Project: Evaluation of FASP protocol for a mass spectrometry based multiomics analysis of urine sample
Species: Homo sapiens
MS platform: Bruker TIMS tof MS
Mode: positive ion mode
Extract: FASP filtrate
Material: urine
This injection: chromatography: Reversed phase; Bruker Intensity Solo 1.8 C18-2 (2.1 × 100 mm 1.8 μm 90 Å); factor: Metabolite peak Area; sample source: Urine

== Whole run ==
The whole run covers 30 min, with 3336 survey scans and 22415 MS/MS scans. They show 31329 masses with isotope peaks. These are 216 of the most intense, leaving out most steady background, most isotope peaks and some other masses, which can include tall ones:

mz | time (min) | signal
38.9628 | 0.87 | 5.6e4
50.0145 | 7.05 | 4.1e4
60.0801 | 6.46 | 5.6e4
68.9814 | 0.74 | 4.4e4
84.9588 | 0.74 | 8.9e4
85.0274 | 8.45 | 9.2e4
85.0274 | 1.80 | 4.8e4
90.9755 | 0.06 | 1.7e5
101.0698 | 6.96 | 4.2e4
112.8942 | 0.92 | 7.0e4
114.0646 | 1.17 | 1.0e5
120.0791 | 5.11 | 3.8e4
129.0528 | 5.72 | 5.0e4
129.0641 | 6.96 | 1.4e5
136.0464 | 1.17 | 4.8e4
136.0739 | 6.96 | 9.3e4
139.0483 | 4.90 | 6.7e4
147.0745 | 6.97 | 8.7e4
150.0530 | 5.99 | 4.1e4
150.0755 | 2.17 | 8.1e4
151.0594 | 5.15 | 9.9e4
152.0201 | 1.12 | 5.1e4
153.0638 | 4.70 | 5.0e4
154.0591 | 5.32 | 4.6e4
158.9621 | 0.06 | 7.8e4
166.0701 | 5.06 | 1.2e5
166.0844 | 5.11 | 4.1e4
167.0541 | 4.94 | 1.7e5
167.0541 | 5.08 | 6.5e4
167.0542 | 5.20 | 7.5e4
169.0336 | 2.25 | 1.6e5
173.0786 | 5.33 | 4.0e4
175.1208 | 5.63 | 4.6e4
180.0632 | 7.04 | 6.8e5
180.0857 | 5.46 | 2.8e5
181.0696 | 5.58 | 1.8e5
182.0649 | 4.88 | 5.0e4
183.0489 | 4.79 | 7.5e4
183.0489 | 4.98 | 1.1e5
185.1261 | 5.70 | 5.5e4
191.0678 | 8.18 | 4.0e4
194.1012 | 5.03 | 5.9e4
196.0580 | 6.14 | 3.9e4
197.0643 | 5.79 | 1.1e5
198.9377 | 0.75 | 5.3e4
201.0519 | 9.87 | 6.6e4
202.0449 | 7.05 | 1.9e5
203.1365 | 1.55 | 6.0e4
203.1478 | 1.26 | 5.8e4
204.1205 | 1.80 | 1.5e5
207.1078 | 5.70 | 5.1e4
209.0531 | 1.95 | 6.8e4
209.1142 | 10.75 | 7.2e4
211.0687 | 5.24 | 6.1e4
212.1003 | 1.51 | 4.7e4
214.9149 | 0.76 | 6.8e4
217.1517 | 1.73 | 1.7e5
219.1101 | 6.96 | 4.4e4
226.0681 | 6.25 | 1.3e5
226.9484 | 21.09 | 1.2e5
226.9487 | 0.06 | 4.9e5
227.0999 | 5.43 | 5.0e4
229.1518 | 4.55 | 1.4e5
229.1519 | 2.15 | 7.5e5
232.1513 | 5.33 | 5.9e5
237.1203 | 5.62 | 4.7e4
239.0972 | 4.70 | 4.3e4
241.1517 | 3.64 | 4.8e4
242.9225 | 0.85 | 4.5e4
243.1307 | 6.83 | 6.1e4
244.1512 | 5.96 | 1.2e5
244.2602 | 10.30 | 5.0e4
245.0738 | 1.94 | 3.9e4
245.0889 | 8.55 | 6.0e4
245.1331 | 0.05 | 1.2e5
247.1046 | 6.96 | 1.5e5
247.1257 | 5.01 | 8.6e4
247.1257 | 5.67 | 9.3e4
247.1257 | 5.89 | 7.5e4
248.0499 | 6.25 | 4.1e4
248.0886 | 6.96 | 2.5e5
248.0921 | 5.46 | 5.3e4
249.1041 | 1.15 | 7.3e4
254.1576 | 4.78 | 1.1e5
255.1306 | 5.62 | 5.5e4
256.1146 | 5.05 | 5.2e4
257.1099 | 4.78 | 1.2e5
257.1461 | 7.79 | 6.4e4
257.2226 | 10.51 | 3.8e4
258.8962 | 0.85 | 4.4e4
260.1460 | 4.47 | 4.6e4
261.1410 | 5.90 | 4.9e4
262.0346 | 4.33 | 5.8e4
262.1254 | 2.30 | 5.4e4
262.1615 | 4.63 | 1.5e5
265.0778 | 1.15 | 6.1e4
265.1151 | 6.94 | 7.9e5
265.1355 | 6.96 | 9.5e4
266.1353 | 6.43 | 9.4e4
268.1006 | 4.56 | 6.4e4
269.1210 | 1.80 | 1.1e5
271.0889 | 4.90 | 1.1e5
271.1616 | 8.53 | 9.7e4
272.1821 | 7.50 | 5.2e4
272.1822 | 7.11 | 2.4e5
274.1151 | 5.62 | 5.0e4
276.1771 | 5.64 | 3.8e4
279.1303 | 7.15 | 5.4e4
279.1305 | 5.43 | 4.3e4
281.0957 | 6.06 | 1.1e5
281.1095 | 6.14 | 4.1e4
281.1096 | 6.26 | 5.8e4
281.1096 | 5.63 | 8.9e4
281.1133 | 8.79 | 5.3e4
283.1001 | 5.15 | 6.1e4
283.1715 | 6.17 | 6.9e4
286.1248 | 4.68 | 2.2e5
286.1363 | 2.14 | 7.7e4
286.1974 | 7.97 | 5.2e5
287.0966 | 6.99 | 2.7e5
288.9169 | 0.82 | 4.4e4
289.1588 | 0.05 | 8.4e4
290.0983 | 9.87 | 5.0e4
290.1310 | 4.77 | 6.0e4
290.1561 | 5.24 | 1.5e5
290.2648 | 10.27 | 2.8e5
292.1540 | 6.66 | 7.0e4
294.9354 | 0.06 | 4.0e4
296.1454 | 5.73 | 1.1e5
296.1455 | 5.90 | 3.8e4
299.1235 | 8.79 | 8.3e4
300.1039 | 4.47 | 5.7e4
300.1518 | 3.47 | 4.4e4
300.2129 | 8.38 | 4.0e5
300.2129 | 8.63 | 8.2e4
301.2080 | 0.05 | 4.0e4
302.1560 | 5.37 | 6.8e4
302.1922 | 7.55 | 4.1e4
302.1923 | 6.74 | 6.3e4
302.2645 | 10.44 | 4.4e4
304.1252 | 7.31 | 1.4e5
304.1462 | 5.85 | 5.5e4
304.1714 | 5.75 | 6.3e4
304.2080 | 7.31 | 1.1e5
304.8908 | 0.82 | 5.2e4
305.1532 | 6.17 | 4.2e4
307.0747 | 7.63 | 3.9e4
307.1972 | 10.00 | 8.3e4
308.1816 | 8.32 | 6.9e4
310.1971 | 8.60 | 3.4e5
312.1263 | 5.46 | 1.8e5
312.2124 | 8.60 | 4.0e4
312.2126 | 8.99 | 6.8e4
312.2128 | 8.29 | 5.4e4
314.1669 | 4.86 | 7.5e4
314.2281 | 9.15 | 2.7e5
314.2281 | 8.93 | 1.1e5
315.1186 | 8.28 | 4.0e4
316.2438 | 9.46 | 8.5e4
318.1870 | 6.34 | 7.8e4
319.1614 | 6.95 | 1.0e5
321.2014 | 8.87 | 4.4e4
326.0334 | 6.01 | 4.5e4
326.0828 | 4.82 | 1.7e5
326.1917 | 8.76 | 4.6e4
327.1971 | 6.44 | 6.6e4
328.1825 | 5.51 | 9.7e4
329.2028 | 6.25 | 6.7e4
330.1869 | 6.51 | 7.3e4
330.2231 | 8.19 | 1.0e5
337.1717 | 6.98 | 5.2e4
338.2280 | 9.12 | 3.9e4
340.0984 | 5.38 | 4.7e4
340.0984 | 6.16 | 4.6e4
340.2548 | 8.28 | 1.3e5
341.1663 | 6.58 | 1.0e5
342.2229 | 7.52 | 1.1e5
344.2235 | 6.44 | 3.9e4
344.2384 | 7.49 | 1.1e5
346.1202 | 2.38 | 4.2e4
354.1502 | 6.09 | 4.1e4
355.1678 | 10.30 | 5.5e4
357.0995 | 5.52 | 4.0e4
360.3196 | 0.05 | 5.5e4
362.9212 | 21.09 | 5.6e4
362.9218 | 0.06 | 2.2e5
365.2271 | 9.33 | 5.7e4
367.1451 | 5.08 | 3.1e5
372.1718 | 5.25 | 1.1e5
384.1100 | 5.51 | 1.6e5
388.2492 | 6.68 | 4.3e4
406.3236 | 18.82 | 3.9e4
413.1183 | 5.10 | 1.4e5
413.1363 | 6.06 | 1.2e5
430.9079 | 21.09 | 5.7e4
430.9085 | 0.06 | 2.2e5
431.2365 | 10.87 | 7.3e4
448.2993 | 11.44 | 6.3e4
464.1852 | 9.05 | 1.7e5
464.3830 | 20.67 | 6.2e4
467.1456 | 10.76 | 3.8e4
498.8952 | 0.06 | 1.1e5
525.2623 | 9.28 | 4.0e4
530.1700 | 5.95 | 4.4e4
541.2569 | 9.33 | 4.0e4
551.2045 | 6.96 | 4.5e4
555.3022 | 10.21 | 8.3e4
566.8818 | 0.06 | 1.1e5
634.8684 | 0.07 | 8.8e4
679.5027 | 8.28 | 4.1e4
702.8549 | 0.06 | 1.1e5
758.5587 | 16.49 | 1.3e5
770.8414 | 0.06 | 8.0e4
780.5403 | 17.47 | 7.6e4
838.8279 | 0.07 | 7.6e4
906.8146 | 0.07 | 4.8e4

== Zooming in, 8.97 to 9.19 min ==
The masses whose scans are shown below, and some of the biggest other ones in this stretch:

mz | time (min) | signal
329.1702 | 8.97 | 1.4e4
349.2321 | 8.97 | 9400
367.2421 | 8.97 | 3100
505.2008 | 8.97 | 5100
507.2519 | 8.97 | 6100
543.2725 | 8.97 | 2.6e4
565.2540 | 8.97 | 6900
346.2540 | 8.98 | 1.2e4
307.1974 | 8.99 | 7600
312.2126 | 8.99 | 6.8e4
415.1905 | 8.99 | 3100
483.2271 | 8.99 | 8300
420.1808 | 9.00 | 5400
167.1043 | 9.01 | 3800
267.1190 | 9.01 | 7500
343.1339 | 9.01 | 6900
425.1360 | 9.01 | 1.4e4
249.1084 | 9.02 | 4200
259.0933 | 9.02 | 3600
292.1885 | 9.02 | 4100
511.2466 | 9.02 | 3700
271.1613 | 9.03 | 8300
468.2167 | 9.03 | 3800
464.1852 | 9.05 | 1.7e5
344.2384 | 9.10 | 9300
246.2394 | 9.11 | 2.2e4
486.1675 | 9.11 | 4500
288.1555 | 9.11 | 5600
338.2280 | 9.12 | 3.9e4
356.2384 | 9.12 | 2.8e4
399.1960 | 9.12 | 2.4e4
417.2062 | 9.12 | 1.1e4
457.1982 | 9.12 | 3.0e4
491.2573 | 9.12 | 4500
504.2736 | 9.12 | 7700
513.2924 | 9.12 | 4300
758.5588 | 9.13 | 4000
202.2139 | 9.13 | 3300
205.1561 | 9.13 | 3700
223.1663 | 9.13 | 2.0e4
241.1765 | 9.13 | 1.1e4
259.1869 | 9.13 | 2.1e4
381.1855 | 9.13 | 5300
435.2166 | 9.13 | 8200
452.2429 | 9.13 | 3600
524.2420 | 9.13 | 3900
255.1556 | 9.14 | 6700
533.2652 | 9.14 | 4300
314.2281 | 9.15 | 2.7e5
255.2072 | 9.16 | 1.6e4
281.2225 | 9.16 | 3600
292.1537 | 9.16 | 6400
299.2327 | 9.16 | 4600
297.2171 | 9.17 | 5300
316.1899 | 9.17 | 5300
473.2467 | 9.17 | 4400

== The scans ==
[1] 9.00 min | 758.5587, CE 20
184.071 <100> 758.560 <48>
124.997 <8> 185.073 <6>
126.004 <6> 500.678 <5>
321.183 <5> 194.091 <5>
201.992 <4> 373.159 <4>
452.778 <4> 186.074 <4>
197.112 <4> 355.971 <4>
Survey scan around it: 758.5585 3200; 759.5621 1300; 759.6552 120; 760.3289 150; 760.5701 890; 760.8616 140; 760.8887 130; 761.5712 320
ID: A weak lead: PC 34:2, C42H80NO8P, [M+H]+. Confidence 0.50.
Annotated peaks: 124.997 C2H6O4P+; 184.071 C5H15NO4P+; 194.091 C7H17NO3P+; 758.560 C42H81NO8P+ (precursor)

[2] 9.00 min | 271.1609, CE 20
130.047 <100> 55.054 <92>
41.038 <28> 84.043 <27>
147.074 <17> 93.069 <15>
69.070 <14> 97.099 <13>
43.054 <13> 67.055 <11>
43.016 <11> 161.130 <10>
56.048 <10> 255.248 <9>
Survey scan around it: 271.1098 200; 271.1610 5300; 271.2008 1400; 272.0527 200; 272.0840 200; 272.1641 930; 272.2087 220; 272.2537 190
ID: A weak lead: FA 8:1 amide of glutamine, C13H22N2O4, [M+H]+. Confidence 0.52.
Annotated peaks: 41.038 C3H5+; 43.016 C2H3O+; 43.054 C3H7+; 55.054 C4H7+; 56.048 C3H6N+; 67.055 C5H7+; 69.070 C5H9+; 84.043 C4H6NO+ (loss of C9H17NO3); 93.069 C7H9+ (loss of C6H14N2O4); 97.099 C7H13+ (loss of C6H10N2O4); 130.047 C5H8NO3+ (loss of C8H15NO); 147.074 C5H11N2O3+ (loss of C8H12O); 161.130 C12H17+ (loss of CH6N2O4)

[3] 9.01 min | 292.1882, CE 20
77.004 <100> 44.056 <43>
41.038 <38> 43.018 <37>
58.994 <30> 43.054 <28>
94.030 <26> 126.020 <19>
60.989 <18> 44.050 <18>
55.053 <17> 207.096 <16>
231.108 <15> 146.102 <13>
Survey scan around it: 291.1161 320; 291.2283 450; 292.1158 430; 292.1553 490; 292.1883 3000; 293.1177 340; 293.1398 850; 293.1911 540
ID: By mass alone: 55.053 C4H7+, 44.050 C2H6N+, 43.054 C3H7+, 43.018 C2H3O+, 41.038 C3H5+. No confident formula. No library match.

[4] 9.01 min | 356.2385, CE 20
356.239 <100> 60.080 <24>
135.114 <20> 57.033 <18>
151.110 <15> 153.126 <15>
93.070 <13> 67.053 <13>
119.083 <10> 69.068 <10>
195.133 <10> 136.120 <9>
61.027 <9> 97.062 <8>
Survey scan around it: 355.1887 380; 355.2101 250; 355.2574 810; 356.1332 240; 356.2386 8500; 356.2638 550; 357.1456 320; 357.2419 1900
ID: Ion C19H34NO5+, likely [M+H]+ of C19H33NO5; structure open. A better scan would help confirm this. Confidence 0.80.
Annotated peaks: 57.033 C3H5O+; 60.080 C3H10N+; 61.027 C2H5O2+; 67.053 C5H7+; 69.068 C5H9+; 93.070 C7H9+; 119.083 C9H11+; 151.110 C10H15O+; 153.126 C10H17O+; 356.239 C19H34NO5+ (precursor)

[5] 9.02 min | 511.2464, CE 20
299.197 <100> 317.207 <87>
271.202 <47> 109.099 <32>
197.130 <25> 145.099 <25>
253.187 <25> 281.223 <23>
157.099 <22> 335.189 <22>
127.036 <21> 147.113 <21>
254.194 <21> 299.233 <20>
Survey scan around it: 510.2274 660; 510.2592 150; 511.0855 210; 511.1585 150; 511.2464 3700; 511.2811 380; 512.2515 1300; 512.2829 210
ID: Best ion formula, uncertain: C26H39O10+. A better scan would help confirm this. Confidence 0.80.
Annotated peaks: 109.099 C8H13+; 145.099 C11H13+; 157.099 C12H13+; 197.130 C15H17+; 271.202 C19H27O+; 281.223 C21H29+; 299.197 C20H27O2+; 299.233 C21H31O+; 317.207 C20H29O3+ (loss of C6H10O7)

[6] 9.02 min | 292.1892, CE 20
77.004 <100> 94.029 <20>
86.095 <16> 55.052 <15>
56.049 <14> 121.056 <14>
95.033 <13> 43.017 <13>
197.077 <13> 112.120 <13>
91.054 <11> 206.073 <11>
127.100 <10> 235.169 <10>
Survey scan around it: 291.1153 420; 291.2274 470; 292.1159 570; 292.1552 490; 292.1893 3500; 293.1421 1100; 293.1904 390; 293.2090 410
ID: By mass alone: 86.095 C5H12N+, 56.049 C3H6N+, 55.052 C4H7+, 43.017 C2H3O+. No confident formula. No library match.

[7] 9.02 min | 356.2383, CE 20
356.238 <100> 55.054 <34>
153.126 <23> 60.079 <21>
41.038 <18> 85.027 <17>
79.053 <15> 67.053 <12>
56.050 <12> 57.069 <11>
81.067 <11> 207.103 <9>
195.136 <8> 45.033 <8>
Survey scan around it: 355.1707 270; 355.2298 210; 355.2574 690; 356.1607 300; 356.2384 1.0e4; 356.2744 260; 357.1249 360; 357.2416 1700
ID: Ion C19H34NO5+, likely [M+H]+ of C19H33NO5; structure open. A better scan would help confirm this. Confidence 0.79.
Annotated peaks: 41.038 C3H5+; 45.033 C2H5O+; 55.054 C4H7+; 56.050 C3H6N+; 57.069 C4H9+; 60.079 C3H10N+; 67.053 C5H7+; 79.053 C6H7+; 85.027 C4H5O2+; 153.126 C10H17O+; 195.136 C12H19O2+ (loss of C7H15NO3); 356.238 C19H34NO5+ (precursor)

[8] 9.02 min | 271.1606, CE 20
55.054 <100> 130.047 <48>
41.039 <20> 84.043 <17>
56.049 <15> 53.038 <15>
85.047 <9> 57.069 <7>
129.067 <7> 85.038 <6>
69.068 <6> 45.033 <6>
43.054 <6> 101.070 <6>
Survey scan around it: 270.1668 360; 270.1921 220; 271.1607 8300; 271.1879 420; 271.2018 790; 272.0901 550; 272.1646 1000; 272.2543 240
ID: Best ion formula, uncertain: C13H23N2O4+. A better scan would help confirm this. Confidence 0.76.
Annotated peaks: 41.039 C3H5+; 43.054 C3H7+; 45.033 C2H5O+; 53.038 C4H5+; 55.054 C4H7+; 56.049 C3H6N+; 57.069 C4H9+; 69.068 C5H9+; 84.043 C4H6NO+ (loss of C9H17NO3); 85.038 C3H5N2O+ (loss of C10H18O3); 101.070 C4H9N2O+ (loss of C9H14O3); 129.067 C5H9N2O2+ (loss of C8H14O2); 130.047 C5H8NO3+ (loss of C8H15NO)

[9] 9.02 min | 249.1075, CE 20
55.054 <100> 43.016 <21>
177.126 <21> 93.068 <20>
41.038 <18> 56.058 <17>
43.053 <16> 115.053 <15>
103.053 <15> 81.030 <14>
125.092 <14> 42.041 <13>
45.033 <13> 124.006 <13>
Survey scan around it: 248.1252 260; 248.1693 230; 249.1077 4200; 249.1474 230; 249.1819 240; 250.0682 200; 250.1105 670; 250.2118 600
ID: By mass alone: 55.054 C4H7+, 45.033 C2H5O+, 43.053 C3H7+, 43.016 C2H3O+, 41.038 C3H5+. No confident formula. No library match.

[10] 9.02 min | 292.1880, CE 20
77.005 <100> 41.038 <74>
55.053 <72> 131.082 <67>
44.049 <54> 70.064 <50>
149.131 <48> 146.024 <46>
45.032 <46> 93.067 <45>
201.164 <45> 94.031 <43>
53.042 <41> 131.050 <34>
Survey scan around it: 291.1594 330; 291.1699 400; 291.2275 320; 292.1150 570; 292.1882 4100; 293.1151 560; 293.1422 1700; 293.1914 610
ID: By mass alone: 70.064 C4H8N+, 55.053 C4H7+, 45.032 C2H5O+, 44.049 C2H6N+, 41.038 C3H5+. No confident formula. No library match.

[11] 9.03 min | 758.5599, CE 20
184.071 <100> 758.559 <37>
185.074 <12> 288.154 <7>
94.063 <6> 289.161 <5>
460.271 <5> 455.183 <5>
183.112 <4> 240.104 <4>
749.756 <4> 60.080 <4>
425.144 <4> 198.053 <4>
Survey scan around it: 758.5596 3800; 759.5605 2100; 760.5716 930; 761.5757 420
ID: Ion C42H81NO8P+, likely [M+H]+ of C42H80NO8P; structure open. Confidence 0.82. Class: Glycerophospholipids.
Annotated peaks: 60.080 C3H10N+; 94.063 C6H8N+; 183.112 C7H20O3P+; 184.071 C5H15NO4P+; 288.154 C10H27NO6P+; 758.559 C42H81NO8P+ (precursor)

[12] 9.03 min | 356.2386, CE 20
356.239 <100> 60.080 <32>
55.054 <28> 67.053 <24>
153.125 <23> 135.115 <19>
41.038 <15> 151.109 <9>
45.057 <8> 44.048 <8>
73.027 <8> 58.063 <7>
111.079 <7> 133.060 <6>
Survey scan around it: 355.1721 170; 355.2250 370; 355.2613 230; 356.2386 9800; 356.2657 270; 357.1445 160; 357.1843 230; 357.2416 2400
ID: Ion C19H34NO5+, likely [M+H]+ of C19H33NO5; structure open. A better scan would help confirm this. Confidence 0.80.
Annotated peaks: 41.038 C3H5+; 44.048 C2H6N+; 55.054 C4H7+; 58.063 C3H8N+; 60.080 C3H10N+; 67.053 C5H7+; 73.027 C3H5O2+; 111.079 C7H11O+; 135.115 C10H15+; 153.125 C10H17O+; 356.239 C19H34NO5+ (precursor)

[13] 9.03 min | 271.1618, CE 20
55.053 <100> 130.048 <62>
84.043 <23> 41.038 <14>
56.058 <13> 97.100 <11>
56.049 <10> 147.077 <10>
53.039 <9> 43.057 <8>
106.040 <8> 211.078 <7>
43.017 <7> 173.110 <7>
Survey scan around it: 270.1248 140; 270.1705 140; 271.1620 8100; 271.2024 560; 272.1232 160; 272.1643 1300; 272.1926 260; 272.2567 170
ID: A weak lead: FA 8:1 amide of glutamine, C13H22N2O4, [M+H]+. Confidence 0.51.
Annotated peaks: 41.038 C3H5+; 43.017 C2H3O+; 53.039 C4H5+; 55.053 C4H7+; 56.049 C3H6N+; 84.043 C4H6NO+ (loss of C9H17NO3); 97.100 C7H13+ (loss of C6H10N2O4); 130.048 C5H8NO3+ (loss of C8H15NO); 147.077 C5H11N2O3+ (loss of C8H12O)

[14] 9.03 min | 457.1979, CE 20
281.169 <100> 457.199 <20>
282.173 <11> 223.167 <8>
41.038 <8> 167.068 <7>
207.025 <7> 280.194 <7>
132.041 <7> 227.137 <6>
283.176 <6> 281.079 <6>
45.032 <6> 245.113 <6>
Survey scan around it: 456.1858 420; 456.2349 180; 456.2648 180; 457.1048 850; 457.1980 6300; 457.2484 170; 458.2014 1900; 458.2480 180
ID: Mass differences fit C6H8O6 to 281.169. By mass alone: 45.032 C2H5O+, 41.038 C3H5+. No confident formula. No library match.

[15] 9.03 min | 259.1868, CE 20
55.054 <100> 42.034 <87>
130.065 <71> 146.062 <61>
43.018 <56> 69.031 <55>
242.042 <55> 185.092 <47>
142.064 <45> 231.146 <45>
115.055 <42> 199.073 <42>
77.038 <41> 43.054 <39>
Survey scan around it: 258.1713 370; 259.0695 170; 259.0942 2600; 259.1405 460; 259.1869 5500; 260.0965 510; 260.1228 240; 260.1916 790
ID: Best ion formula, uncertain: C14H27O4+. This ion alone may not settle the call. Much of the strong signal is not assigned to this ion.

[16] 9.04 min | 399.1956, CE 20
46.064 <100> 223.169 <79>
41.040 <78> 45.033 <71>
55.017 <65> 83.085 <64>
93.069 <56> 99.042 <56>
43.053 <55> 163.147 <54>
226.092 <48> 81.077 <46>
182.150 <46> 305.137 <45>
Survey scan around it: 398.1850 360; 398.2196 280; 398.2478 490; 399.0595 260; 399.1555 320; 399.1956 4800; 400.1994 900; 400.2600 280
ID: By mass alone: 83.085 C6H11+, 55.017 C3H3O+, 46.064 C2H8N+, 45.033 C2H5O+, 43.053 C3H7+, 41.040 C3H5+. No confident formula. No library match.

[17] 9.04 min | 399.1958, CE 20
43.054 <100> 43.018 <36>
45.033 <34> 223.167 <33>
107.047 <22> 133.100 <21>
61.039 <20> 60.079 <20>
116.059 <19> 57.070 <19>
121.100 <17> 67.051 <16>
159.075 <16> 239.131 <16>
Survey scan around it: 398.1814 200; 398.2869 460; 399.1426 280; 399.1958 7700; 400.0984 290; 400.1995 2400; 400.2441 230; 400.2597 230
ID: Mass differences fit C6H8O6 to 223.167. By mass alone: 60.079 C3H10N+, 57.070 C4H9+, 45.033 C2H5O+, 43.054 C3H7+, 43.018 C2H3O+. No confident formula. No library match.

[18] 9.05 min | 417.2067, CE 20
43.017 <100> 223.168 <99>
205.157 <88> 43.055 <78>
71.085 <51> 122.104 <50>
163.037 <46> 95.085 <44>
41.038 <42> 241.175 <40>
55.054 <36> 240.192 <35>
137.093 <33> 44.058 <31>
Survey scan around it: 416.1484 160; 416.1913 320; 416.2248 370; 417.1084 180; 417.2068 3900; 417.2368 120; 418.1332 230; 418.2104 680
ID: Best ion formula, uncertain: C20H33O9+. A better scan would help confirm this. Confidence 0.86.
Annotated peaks: 41.038 C3H5+; 43.017 C2H3O+; 43.055 C3H7+; 55.054 C4H7+; 71.085 C5H11+; 95.085 C7H11+; 163.037 C9H7O3+; 205.157 C14H21O+; 223.168 C14H23O2+ (loss of C6H10O7)

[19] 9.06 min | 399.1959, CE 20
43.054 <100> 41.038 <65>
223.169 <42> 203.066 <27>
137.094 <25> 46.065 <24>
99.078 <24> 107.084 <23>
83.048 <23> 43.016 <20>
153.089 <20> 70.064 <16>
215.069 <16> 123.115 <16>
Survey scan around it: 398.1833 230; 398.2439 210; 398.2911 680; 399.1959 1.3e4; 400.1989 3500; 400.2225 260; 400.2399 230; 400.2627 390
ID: By mass alone: 70.064 C4H8N+, 46.065 C2H8N+, 43.054 C3H7+, 43.016 C2H3O+, 41.038 C3H5+. Ranked ion formulas (unconfirmed): C15H31N2O10+ 0.09. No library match.

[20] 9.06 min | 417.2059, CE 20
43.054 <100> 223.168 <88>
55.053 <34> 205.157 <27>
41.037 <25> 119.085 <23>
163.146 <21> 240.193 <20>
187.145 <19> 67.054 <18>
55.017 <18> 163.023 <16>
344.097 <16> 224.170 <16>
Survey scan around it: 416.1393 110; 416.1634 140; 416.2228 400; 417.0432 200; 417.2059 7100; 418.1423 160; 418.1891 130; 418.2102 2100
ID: Best ion formula, uncertain: C20H33O9+. A better scan would help confirm this. Confidence 0.85.
Annotated peaks: 41.037 C3H5+; 43.054 C3H7+; 55.017 C3H3O+; 55.053 C4H7+; 67.054 C5H7+; 119.085 C9H11+; 163.023 C5H7O6+; 163.146 C12H19+; 187.145 C14H19+; 205.157 C14H21O+; 223.168 C14H23O2+ (loss of C6H10O7)

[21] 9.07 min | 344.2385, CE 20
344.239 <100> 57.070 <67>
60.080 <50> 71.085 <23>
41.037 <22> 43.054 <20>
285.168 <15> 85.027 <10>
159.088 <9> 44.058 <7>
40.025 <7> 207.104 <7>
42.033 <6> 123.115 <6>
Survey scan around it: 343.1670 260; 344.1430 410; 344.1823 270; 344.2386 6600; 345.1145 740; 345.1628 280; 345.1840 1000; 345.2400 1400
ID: Best ion formula, uncertain: C18H34NO5+. A better scan would help confirm this. Confidence 0.76.
Annotated peaks: 41.037 C3H5+; 42.033 C2H4N+; 43.054 C3H7+; 57.070 C4H9+; 60.080 C3H10N+; 71.085 C5H11+; 85.027 C4H5O2+; 123.115 C9H15+; 285.168 C15H25O5+ (loss of C3H9N); 344.239 C18H34NO5+ (precursor)

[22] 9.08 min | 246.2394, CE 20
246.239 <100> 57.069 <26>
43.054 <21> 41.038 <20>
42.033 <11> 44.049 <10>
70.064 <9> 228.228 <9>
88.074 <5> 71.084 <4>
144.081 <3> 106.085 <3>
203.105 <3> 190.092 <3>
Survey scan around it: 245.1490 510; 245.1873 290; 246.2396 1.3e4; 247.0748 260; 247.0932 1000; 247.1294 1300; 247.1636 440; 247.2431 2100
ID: Ion C14H32NO2+, likely [M+H]+ of C14H31NO2; structure open. Confidence 0.74.
Annotated peaks: 41.038 C3H5+; 42.033 C2H4N+; 43.054 C3H7+; 44.049 C2H6N+; 57.069 C4H9+ (loss of C10H23NO2); 70.064 C4H8N+; 71.084 C5H11+ (loss of C9H21NO2); 88.074 C4H10NO+ (loss of C10H22O); 106.085 C4H12NO2+ (loss of C10H20); 246.239 C14H32NO2+ (precursor)
Structure candidates for C14H31NO2 [M+H]+, most likely first: 10% 2-[decyl(2-hydroxyethyl)amino]ethanol, CCCCCCCCCCN(CCO)CCO; 90% none of these

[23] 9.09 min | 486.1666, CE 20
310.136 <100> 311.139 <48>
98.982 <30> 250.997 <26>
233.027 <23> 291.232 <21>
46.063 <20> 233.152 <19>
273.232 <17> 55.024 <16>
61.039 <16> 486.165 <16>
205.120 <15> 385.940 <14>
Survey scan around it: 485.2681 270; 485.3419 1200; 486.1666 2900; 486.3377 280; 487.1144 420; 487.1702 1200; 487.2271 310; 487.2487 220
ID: Ion C23H29NNaO9+, likely [M+Na]+ of C23H29NO9; structure open. This ion alone may not settle the call. Confidence 0.77.
Annotated peaks: 46.063 C2H8N+

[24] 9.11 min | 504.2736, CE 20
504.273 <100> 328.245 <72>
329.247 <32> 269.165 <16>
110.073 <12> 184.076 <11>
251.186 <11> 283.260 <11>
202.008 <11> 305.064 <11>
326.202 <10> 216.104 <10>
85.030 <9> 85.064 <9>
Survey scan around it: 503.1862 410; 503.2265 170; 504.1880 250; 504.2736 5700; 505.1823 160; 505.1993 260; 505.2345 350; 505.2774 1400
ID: Mass differences fit C6H8O6 to 328.245. No confident formula. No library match.

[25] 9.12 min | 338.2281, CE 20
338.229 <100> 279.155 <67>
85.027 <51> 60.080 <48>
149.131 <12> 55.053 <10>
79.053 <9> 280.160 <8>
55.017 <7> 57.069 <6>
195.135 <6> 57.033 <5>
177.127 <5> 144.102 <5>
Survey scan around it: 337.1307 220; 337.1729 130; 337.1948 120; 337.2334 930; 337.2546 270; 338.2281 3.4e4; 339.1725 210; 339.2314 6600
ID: Ion C19H32NO4+, likely [M+H]+ of C19H31NO4; structure open. Confidence 0.74.
Annotated peaks: 55.017 C3H3O+; 55.053 C4H7+; 57.033 C3H5O+; 57.069 C4H9+; 60.080 C3H10N+; 79.053 C6H7+; 85.027 C4H5O2+; 144.102 C7H14NO2+ (loss of C12H18O2); 149.131 C11H17+ (loss of C8H15NO4); 177.127 C12H17O+ (loss of C7H15NO3); 195.135 C12H19O2+ (loss of C7H13NO2); 279.155 C16H23O4+ (loss of C3H9N); 338.229 C19H32NO4+ (precursor)

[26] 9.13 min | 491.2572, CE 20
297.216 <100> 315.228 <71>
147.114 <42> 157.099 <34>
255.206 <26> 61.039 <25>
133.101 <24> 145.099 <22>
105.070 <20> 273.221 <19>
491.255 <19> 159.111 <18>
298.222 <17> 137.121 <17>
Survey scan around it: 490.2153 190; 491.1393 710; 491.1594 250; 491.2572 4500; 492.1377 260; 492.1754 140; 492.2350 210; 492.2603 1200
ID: Composition C27H39O8+; not identified further. A better scan would help confirm this. Confidence 0.92.
Annotated peaks: 105.070 C8H9+; 133.101 C10H13+; 145.099 C11H13+; 147.114 C11H15+; 157.099 C12H13+; 255.206 C19H27+; 273.221 C19H29O+; 297.216 C21H29O+ (loss of C6H10O7); 315.228 C21H31O2+ (loss of C6H8O6)

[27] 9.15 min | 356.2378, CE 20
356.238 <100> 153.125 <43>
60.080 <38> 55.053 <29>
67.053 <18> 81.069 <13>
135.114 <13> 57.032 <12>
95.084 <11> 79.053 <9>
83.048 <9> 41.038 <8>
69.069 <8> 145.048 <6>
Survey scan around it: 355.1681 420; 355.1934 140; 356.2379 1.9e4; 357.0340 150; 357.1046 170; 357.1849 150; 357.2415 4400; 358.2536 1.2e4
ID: Ion C19H34NO5+, likely [M+H]+ of C19H33NO5; structure open. Confidence 0.83.
Annotated peaks: 41.038 C3H5+; 55.053 C4H7+; 57.032 C3H5O+; 60.080 C3H10N+; 67.053 C5H7+; 69.069 C5H9+; 79.053 C6H7+; 81.069 C6H9+; 83.048 C5H7O+; 95.084 C7H11+; 135.114 C10H15+; 145.048 C6H9O4+; 153.125 C10H17O+; 356.238 C19H34NO5+ (precursor)

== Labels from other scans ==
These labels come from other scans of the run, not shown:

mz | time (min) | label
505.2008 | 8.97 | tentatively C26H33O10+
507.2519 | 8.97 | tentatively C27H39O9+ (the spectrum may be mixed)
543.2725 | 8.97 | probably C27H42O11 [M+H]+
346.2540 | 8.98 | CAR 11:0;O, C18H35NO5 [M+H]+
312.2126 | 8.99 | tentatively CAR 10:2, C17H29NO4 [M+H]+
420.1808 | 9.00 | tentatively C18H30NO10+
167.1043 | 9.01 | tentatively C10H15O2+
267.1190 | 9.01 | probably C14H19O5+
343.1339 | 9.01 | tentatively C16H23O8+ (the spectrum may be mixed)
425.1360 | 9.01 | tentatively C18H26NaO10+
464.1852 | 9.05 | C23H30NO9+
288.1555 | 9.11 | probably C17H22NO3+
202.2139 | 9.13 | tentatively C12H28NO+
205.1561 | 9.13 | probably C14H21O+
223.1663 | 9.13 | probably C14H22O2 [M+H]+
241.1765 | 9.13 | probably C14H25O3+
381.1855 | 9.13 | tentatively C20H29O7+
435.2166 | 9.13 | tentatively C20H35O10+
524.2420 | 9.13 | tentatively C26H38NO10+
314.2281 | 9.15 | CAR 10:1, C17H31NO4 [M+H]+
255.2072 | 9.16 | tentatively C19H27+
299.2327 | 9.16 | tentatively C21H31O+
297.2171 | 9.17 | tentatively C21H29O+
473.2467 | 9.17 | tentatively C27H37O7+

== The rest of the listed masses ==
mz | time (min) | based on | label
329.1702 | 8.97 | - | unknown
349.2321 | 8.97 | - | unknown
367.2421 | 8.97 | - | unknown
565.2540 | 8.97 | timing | probably [M+Na]+ of the molecule that gives 543.2725 (C27H42O11)
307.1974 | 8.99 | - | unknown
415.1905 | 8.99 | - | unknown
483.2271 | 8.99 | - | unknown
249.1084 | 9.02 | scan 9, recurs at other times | unknown (perhaps background, or a peak's tail)
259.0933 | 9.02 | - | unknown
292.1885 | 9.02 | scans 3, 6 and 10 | unknown
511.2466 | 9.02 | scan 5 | tentatively C26H39O10+
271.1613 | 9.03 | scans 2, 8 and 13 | tentatively FA 8:1 amide of glutamine, C13H22N2O4 [M+H]+
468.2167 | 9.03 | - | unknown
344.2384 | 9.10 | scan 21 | tentatively C18H34NO5+
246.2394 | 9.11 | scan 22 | probably C14H31NO2 [M+H]+
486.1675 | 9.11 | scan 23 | probably C23H29NO9 [M+Na]+
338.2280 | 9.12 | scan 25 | probably C19H31NO4 [M+H]+
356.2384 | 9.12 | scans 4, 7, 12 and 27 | probably C19H33NO5 [M+H]+
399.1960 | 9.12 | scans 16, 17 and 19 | unknown
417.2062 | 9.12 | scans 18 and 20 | tentatively C20H33O9+
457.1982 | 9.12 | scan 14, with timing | probably [M+Na]+ of the molecule that gives 435.2166 (tentatively C20H34O10)
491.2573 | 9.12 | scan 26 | probably C27H39O8+
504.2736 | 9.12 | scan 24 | unknown
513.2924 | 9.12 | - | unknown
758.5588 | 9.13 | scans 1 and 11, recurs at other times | tentatively PC 34:2, C42H80NO8P [M+H]+ (perhaps background, or a peak's tail)
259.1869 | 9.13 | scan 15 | tentatively C14H27O4+ (the spectrum may be mixed)
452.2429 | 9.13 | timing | probably [M+NH4]+ of the molecule that gives 435.2166 (tentatively C20H34O10)
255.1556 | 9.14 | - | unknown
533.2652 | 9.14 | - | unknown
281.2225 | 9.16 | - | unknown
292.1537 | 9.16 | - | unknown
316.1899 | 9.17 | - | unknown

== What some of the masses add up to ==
- At 8.97 min, 2 masses probably come from one molecule, C27H42O11: 543.2725 [M+H]+ and 565.2540 [M+Na]+.
- At 9.13 min, 3 masses probably come from one molecule, C20H34O10: 435.2166 [M+H]+, 457.1982 [M+Na]+ and 452.2429 [M+NH4]+.